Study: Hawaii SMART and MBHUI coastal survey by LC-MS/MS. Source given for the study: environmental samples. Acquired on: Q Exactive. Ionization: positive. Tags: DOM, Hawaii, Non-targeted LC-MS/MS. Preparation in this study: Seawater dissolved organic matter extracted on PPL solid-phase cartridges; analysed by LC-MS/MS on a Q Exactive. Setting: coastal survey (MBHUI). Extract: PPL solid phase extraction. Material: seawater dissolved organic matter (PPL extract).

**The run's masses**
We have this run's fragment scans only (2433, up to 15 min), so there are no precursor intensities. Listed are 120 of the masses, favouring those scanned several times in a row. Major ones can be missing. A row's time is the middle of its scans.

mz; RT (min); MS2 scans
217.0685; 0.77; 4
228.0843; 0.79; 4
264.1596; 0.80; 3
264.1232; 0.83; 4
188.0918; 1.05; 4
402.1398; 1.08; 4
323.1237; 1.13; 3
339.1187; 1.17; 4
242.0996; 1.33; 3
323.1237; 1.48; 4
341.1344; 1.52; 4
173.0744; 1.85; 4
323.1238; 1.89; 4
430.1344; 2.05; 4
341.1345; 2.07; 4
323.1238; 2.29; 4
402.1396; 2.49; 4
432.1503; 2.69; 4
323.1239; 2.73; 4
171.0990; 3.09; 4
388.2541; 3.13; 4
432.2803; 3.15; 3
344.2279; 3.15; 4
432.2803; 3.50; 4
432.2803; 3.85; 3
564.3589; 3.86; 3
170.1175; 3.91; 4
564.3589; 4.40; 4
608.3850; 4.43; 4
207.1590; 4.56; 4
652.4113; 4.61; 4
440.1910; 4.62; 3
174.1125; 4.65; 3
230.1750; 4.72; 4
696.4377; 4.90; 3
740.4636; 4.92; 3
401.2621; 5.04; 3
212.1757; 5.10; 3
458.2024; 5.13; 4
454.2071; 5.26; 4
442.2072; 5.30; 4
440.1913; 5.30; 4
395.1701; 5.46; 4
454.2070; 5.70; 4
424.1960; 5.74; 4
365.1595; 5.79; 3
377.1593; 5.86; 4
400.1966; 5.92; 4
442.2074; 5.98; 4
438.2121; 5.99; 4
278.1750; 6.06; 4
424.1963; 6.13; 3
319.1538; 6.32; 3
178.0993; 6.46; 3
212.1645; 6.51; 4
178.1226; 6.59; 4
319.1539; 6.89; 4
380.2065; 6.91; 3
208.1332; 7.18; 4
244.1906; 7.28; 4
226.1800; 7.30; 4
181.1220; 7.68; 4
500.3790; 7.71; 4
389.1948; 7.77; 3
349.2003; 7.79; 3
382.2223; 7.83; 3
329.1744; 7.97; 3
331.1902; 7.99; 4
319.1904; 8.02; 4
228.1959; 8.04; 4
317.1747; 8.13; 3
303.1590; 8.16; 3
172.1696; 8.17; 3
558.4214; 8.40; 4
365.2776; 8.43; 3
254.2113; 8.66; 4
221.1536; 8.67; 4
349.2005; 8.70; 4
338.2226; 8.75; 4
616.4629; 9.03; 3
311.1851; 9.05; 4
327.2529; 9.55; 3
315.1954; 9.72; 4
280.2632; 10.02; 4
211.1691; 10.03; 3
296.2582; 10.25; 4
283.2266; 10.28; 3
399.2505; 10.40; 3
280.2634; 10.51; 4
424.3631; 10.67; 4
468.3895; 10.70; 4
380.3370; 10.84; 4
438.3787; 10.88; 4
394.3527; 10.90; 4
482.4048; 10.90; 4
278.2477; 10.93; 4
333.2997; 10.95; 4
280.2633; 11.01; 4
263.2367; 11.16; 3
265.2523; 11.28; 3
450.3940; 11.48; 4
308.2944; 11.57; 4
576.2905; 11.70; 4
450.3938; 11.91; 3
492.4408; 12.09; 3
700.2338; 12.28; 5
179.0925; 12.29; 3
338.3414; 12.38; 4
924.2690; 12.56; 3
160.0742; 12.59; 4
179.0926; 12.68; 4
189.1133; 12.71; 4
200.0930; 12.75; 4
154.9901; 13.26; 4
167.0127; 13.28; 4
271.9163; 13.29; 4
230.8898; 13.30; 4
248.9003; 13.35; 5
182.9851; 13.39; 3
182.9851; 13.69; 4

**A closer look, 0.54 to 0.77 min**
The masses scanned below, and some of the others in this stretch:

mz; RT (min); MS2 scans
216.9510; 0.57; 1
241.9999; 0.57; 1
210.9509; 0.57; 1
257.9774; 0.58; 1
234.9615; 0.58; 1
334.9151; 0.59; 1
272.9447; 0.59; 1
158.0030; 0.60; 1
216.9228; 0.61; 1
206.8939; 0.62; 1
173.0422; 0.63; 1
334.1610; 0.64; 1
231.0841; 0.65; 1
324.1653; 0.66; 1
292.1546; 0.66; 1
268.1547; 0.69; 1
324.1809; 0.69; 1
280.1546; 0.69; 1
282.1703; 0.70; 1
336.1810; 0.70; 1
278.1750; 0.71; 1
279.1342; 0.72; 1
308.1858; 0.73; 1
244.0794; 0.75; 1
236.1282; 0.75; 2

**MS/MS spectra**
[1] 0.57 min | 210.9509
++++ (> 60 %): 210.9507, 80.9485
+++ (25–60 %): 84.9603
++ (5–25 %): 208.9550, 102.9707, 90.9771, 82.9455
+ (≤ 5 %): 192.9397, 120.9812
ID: Reads as inorganic or metal-containing ion.

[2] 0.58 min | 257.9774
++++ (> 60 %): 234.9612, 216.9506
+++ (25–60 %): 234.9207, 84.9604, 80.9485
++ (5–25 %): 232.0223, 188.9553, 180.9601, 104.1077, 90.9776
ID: Reads as inorganic or metal-containing ion.

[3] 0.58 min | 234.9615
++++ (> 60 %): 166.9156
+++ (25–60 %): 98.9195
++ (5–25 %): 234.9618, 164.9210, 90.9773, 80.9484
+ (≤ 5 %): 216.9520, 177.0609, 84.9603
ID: Reads as inorganic or metal-containing ion.

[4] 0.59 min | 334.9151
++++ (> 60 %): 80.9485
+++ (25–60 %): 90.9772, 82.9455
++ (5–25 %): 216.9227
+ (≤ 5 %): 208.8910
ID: Reads as inorganic or metal-containing ion.

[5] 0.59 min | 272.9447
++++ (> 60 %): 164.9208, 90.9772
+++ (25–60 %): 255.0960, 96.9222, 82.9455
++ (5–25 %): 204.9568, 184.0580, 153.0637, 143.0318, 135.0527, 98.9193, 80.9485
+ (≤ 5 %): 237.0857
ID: Reads as inorganic or metal-containing ion.

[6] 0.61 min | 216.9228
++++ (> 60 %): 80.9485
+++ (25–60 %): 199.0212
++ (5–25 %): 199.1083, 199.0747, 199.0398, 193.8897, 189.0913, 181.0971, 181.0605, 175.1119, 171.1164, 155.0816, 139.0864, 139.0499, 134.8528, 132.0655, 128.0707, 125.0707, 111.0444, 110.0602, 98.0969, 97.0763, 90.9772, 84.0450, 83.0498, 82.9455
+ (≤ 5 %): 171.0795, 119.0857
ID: Reads as inorganic or metal-containing ion. A better scan would help confirm this.

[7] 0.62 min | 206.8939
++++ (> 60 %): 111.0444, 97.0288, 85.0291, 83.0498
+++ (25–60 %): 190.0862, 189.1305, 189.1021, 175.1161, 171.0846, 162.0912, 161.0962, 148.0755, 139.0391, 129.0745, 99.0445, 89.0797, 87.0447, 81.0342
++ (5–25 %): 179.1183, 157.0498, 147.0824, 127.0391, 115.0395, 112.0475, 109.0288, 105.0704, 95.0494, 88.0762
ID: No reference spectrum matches. No formula scored well.

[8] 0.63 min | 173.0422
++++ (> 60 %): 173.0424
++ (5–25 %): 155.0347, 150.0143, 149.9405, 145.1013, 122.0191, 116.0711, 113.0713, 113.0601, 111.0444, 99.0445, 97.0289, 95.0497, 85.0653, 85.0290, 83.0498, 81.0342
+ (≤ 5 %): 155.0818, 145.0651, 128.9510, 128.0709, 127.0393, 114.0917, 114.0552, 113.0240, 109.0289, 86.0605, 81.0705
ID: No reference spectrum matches. No formula scored well.

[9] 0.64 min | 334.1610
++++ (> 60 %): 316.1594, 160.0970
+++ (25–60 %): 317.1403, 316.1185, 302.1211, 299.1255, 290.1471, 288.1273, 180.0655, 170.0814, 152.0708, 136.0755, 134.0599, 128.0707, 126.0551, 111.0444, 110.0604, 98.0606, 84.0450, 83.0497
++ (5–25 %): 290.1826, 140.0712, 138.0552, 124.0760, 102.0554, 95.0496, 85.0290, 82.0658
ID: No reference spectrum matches. No formula scored well. Neutral losses: H2O + NH3 to 299.1255. By mass alone: 170.0814 C8H12NO3+, 160.0970 C7H14NO3+, 152.0708 C8H10NO2+, 140.0712 C7H10NO2+, 138.0552 C7H8NO2+, 128.0707 C6H10NO2+, 126.0551 C6H8NO2+, 124.0760 C7H10NO+, 111.0444 C6H7O2+, 110.0604 C6H8NO+, 102.0554 C4H8NO2+, 98.0606 C5H8NO+, 95.0496 C6H7O+, 85.0290 C4H5O2+, 84.0450 C4H6NO+, 83.0497 C5H7O+, 82.0658 C5H8N+. Commonly read as 84.0450 (glutamate or glutamine fragment), though other structures fit.

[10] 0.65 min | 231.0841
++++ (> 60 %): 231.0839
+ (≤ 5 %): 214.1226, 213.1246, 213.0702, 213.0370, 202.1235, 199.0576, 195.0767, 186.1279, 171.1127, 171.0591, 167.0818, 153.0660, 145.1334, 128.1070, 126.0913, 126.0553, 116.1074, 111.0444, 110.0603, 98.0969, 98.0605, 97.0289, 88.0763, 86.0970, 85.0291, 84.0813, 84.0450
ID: Reads as inorganic or metal-containing ion. A better scan would help confirm this.

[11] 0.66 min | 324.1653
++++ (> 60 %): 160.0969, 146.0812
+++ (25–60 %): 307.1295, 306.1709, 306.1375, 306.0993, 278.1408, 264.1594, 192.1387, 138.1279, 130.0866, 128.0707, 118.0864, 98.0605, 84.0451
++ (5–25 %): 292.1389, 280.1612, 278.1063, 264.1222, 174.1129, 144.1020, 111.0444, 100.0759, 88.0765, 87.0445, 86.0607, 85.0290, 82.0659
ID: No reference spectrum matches. No formula scored well. Neutral losses: C6H12O6 to 144.1020. By mass alone: 174.1129 C8H16NO3+, 160.0969 C7H14NO3+, 146.0812 C6H12NO3+, 144.1020 C7H14NO2+, 130.0866 C6H12NO2+, 128.0707 C6H10NO2+, 118.0864 C5H12NO2+, 111.0444 C6H7O2+, 100.0759 C5H10NO+, 98.0605 C5H8NO+, 87.0445 C4H7O2+, 86.0607 C4H8NO+, 85.0290 C4H5O2+, 84.0451 C4H6NO+, 82.0659 C5H8N+. Commonly read as 84.0451 (glutamate or glutamine fragment), though other structures fit.

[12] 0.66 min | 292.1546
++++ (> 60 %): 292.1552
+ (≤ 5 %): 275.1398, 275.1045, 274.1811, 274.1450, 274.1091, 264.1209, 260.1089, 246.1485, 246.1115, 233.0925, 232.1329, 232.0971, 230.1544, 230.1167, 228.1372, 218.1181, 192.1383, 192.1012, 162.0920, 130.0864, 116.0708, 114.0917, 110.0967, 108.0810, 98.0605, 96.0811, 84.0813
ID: Best ion formula, uncertain: C16H22NO4+.
Peak assignments:
84.0813: C5H10N+
96.0811: C6H10N+
98.0605: C5H8NO+
108.0810: C7H10N+
110.0967: C7H12N+
114.0917: C6H12NO+
116.0708: C5H10NO2+
130.0864: C6H12NO2+
162.0920: C10H12NO+
192.1383: C12H18NO+
218.1181: C13H16NO2+ (loss of C3H6O2)
230.1544: C15H20NO+ (loss of CH2O3)
232.0971: C13H14NO3+ (loss of C3H8O)
274.1450: C16H20NO3+ (loss of H2O)
292.1552: C16H22NO4+ (precursor)

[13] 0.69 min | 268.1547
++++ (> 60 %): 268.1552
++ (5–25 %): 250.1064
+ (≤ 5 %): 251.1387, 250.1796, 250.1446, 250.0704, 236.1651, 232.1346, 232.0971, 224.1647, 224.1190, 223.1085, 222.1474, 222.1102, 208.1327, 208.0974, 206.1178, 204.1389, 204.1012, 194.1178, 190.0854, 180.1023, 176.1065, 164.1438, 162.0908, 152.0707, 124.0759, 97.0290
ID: Best ion formula, uncertain: C14H22NO4+. Another ion of the same compound would help confirm this.

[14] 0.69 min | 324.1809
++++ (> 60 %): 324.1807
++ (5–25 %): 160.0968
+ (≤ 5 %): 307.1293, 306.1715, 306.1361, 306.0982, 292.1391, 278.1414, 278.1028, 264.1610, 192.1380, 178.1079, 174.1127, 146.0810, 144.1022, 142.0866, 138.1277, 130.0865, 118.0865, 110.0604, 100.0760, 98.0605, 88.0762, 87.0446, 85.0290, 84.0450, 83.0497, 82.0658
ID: Best ion formula, uncertain: C17H26NO5+.
Peak assignments:
82.0658: C5H8N+
83.0497: C5H7O+
84.0450: C4H6NO+
85.0290: C4H5O2+
87.0446: C4H7O2+
88.0762: C4H10NO+
98.0605: C5H8NO+
100.0760: C5H10NO+
110.0604: C6H8NO+
118.0865: C5H12NO2+
130.0865: C6H12NO2+
138.1277: C9H16N+
142.0866: C7H12NO2+
144.1022: C7H14NO2+
146.0810: C6H12NO3+
160.0968: C7H14NO3+
174.1127: C8H16NO3+
178.1079: C7H16NO4+
192.1380: C12H18NO+
264.1610: C15H22NO3+ (loss of C2H4O2)
306.1715: C17H24NO4+ (loss of H2O)
324.1807: C17H26NO5+ (precursor)

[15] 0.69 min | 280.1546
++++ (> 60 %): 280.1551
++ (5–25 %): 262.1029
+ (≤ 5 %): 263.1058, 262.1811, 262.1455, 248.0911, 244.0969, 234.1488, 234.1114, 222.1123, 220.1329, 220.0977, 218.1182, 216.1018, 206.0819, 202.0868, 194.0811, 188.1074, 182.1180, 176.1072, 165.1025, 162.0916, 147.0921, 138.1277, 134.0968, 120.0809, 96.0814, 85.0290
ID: Best ion formula, uncertain: C15H22NO4+. A better scan would help confirm this.
Peak assignments:
85.0290: C4H5O2+
96.0814: C6H10N+
120.0809: C8H10N+
134.0968: C9H12N+
138.1277: C9H16N+
162.0916: C10H12NO+
176.1072: C11H14NO+
182.1180: C10H16NO2+ (loss of C5H6O2)
188.1074: C12H14NO+ (loss of C3H8O3)
194.0811: C10H12NO3+ (loss of C5H10O)
202.0868: C12H12NO2+
206.0819: C11H12NO3+ (loss of C4H10O)
216.1018: C13H14NO2+
218.1182: C13H16NO2+ (loss of C2H6O2)
220.0977: C12H14NO3+ (loss of C3H8O)
220.1329: C13H18NO2+ (loss of C2H4O2)
222.1123: C12H16NO3+ (loss of C3H6O)
234.1488: C14H20NO2+ (loss of CH2O2)
262.1455: C15H20NO3+ (loss of H2O)
280.1551: C15H22NO4+ (precursor)

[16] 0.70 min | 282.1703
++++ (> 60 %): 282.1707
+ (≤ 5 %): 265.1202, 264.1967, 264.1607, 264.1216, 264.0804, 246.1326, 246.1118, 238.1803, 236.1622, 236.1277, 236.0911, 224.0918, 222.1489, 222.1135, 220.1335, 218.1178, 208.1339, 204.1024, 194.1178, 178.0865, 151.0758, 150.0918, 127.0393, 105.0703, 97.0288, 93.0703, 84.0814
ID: Likely formula C15H23NO4 ([M+H]+, ion C15H24NO4+).
Peak assignments:
84.0814: C5H10N+
93.0703: C7H9+
97.0288: C5H5O2+
105.0703: C8H9+
127.0393: C6H7O3+
150.0918: C9H12NO+
151.0758: C9H11O2+
178.0865: C10H12NO2+
194.1178: C11H16NO2+ (loss of C4H8O2)
204.1024: C12H14NO2+
208.1339: C12H18NO2+ (loss of C3H6O2)
218.1178: C13H16NO2+
220.1335: C13H18NO2+ (loss of C2H6O2)
222.1135: C12H16NO3+ (loss of C3H8O)
222.1489: C13H20NO2+ (loss of C2H4O2)
224.0918: C11H14NO4+ (loss of C4H10)
238.1803: C14H24NO2+ (loss of CO2)
264.1607: C15H22NO3+ (loss of H2O)
282.1707: C15H24NO4+ (precursor)

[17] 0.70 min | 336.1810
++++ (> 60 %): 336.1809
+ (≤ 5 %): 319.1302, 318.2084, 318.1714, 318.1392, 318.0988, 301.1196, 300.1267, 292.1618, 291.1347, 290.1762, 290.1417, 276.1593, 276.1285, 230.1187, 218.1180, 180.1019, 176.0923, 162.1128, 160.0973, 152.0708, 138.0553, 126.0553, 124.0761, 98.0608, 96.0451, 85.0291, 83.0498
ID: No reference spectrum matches. No formula scored well. Neutral losses: H2O to 318.1714, CH2O2 to 290.1762. By mass alone: 162.1128 C7H16NO3+, 160.0973 C7H14NO3+, 152.0708 C8H10NO2+, 138.0553 C7H8NO2+, 126.0553 C6H8NO2+, 124.0761 C7H10NO+, 96.0451 C5H6NO+, 85.0291 C4H5O2+, 83.0498 C5H7O+.

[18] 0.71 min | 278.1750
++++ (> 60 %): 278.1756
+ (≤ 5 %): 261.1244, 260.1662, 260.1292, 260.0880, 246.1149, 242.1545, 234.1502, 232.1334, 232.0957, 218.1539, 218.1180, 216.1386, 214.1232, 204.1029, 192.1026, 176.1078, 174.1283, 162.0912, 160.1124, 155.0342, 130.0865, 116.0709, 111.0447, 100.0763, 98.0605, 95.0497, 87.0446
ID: Best ion formula, uncertain: C16H24NO3+.
Peak assignments:
87.0446: C4H7O2+
95.0497: C6H7O+
98.0605: C5H8NO+
100.0763: C5H10NO+
111.0447: C6H7O2+
116.0709: C5H10NO2+
130.0865: C6H12NO2+
160.1124: C11H14N+
162.0912: C10H12NO+
174.1283: C12H16N+
176.1078: C11H14NO+
192.1026: C11H14NO2+ (loss of C5H10O)
204.1029: C12H14NO2+ (loss of C4H10O)
214.1232: C14H16NO+
216.1386: C14H18NO+ (loss of C2H6O2)
218.1180: C13H16NO2+ (loss of C3H8O)
218.1539: C14H20NO+ (loss of C2H4O2)
232.1334: C14H18NO2+ (loss of C2H6O)
234.1502: C14H20NO2+ (loss of C2H4O)
242.1545: C16H20NO+ (loss of 2 H2O)
260.1662: C16H22NO2+ (loss of H2O)
278.1756: C16H24NO3+ (precursor)

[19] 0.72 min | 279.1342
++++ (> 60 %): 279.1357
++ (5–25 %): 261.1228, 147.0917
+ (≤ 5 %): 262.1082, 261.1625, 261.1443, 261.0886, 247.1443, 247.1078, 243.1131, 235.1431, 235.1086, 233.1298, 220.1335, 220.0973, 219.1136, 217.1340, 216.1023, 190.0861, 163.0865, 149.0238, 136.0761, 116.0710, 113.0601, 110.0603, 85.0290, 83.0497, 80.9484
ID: Likely formula C14H18N2O4 ([M+H]+, ion C14H19N2O4+).
Peak assignments:
83.0497: C5H7O+
85.0290: C4H5O2+
110.0603: C6H8NO+
113.0601: C6H9O2+
116.0710: C5H10NO2+
136.0761: C8H10NO+
147.0917: C9H11N2+
149.0238: C8H5O3+
163.0865: C9H11N2O+
190.0861: C11H12NO2+ (loss of C3H7NO2)
216.1023: C13H14NO2+ (loss of CH5NO2)
217.1340: C13H17N2O+ (loss of CH2O3)
219.1136: C12H15N2O2+ (loss of C2H4O2)
220.0973: C12H14NO3+ (loss of C2H5NO)
220.1335: C13H18NO2+ (loss of CHNO2)
233.1298: C13H17N2O2+ (loss of CH2O2)
235.1086: C12H15N2O3+ (loss of C2H4O)
243.1131: C14H15N2O2+ (loss of 2 H2O)
247.1078: C13H15N2O3+ (loss of CH4O)
262.1082: C14H16NO4+ (loss of NH3)
279.1357: C14H19N2O4+ (precursor)

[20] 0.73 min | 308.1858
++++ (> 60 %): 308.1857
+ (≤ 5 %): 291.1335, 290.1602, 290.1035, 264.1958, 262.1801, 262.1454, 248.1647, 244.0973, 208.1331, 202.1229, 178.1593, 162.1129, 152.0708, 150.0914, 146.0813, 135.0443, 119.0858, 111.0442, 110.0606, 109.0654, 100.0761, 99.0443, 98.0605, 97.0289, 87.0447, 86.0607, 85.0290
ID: Best ion formula, uncertain: C17H26NO4+.
Peak assignments:
85.0290: C4H5O2+
86.0607: C4H8NO+
87.0447: C4H7O2+
97.0289: C5H5O2+
98.0605: C5H8NO+
99.0443: C5H7O2+
100.0761: C5H10NO+
109.0654: C7H9O+
110.0606: C6H8NO+
111.0442: C6H7O2+
119.0858: C9H11+
135.0443: C8H7O2+
146.0813: C6H12NO3+
150.0914: C9H12NO+
152.0708: C8H10NO2+
162.1129: C7H16NO3+
178.1593: C12H20N+
202.1229: C13H16NO+
208.1331: C12H18NO2+
248.1647: C15H22NO2+ (loss of C2H4O2)
262.1454: C15H20NO3+ (loss of C2H6O)
262.1801: C16H24NO2+ (loss of CH2O2)
264.1958: C16H26NO2+ (loss of CO2)
308.1857: C17H26NO4+ (precursor)

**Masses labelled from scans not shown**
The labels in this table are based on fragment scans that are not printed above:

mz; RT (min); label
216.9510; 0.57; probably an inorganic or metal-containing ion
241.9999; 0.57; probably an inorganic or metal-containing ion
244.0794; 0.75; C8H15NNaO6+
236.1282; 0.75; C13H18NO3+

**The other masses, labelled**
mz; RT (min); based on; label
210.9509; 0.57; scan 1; probably an inorganic or metal-containing ion
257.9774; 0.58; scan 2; probably an inorganic or metal-containing ion
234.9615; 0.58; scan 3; probably an inorganic or metal-containing ion
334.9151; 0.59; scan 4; probably an inorganic or metal-containing ion
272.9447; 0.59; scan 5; probably an inorganic or metal-containing ion
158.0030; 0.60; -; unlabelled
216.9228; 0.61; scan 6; probably an inorganic or metal-containing ion
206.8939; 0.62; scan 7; unlabelled
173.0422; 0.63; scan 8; unlabelled
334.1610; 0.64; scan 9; unlabelled
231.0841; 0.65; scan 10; probably an inorganic or metal-containing ion
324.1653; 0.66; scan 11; unlabelled
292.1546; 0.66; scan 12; tentatively C16H22NO4+
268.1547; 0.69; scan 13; tentatively C14H22NO4+
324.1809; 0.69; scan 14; tentatively C17H26NO5+
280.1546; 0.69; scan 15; tentatively C15H22NO4+
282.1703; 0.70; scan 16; probably C15H23NO4 [M+H]+
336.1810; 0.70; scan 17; unlabelled
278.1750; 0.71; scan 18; tentatively C16H24NO3+
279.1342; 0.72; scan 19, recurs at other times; probably C14H18N2O4 [M+H]+ (perhaps background, or a peak's tail)
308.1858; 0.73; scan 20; tentatively C17H26NO4+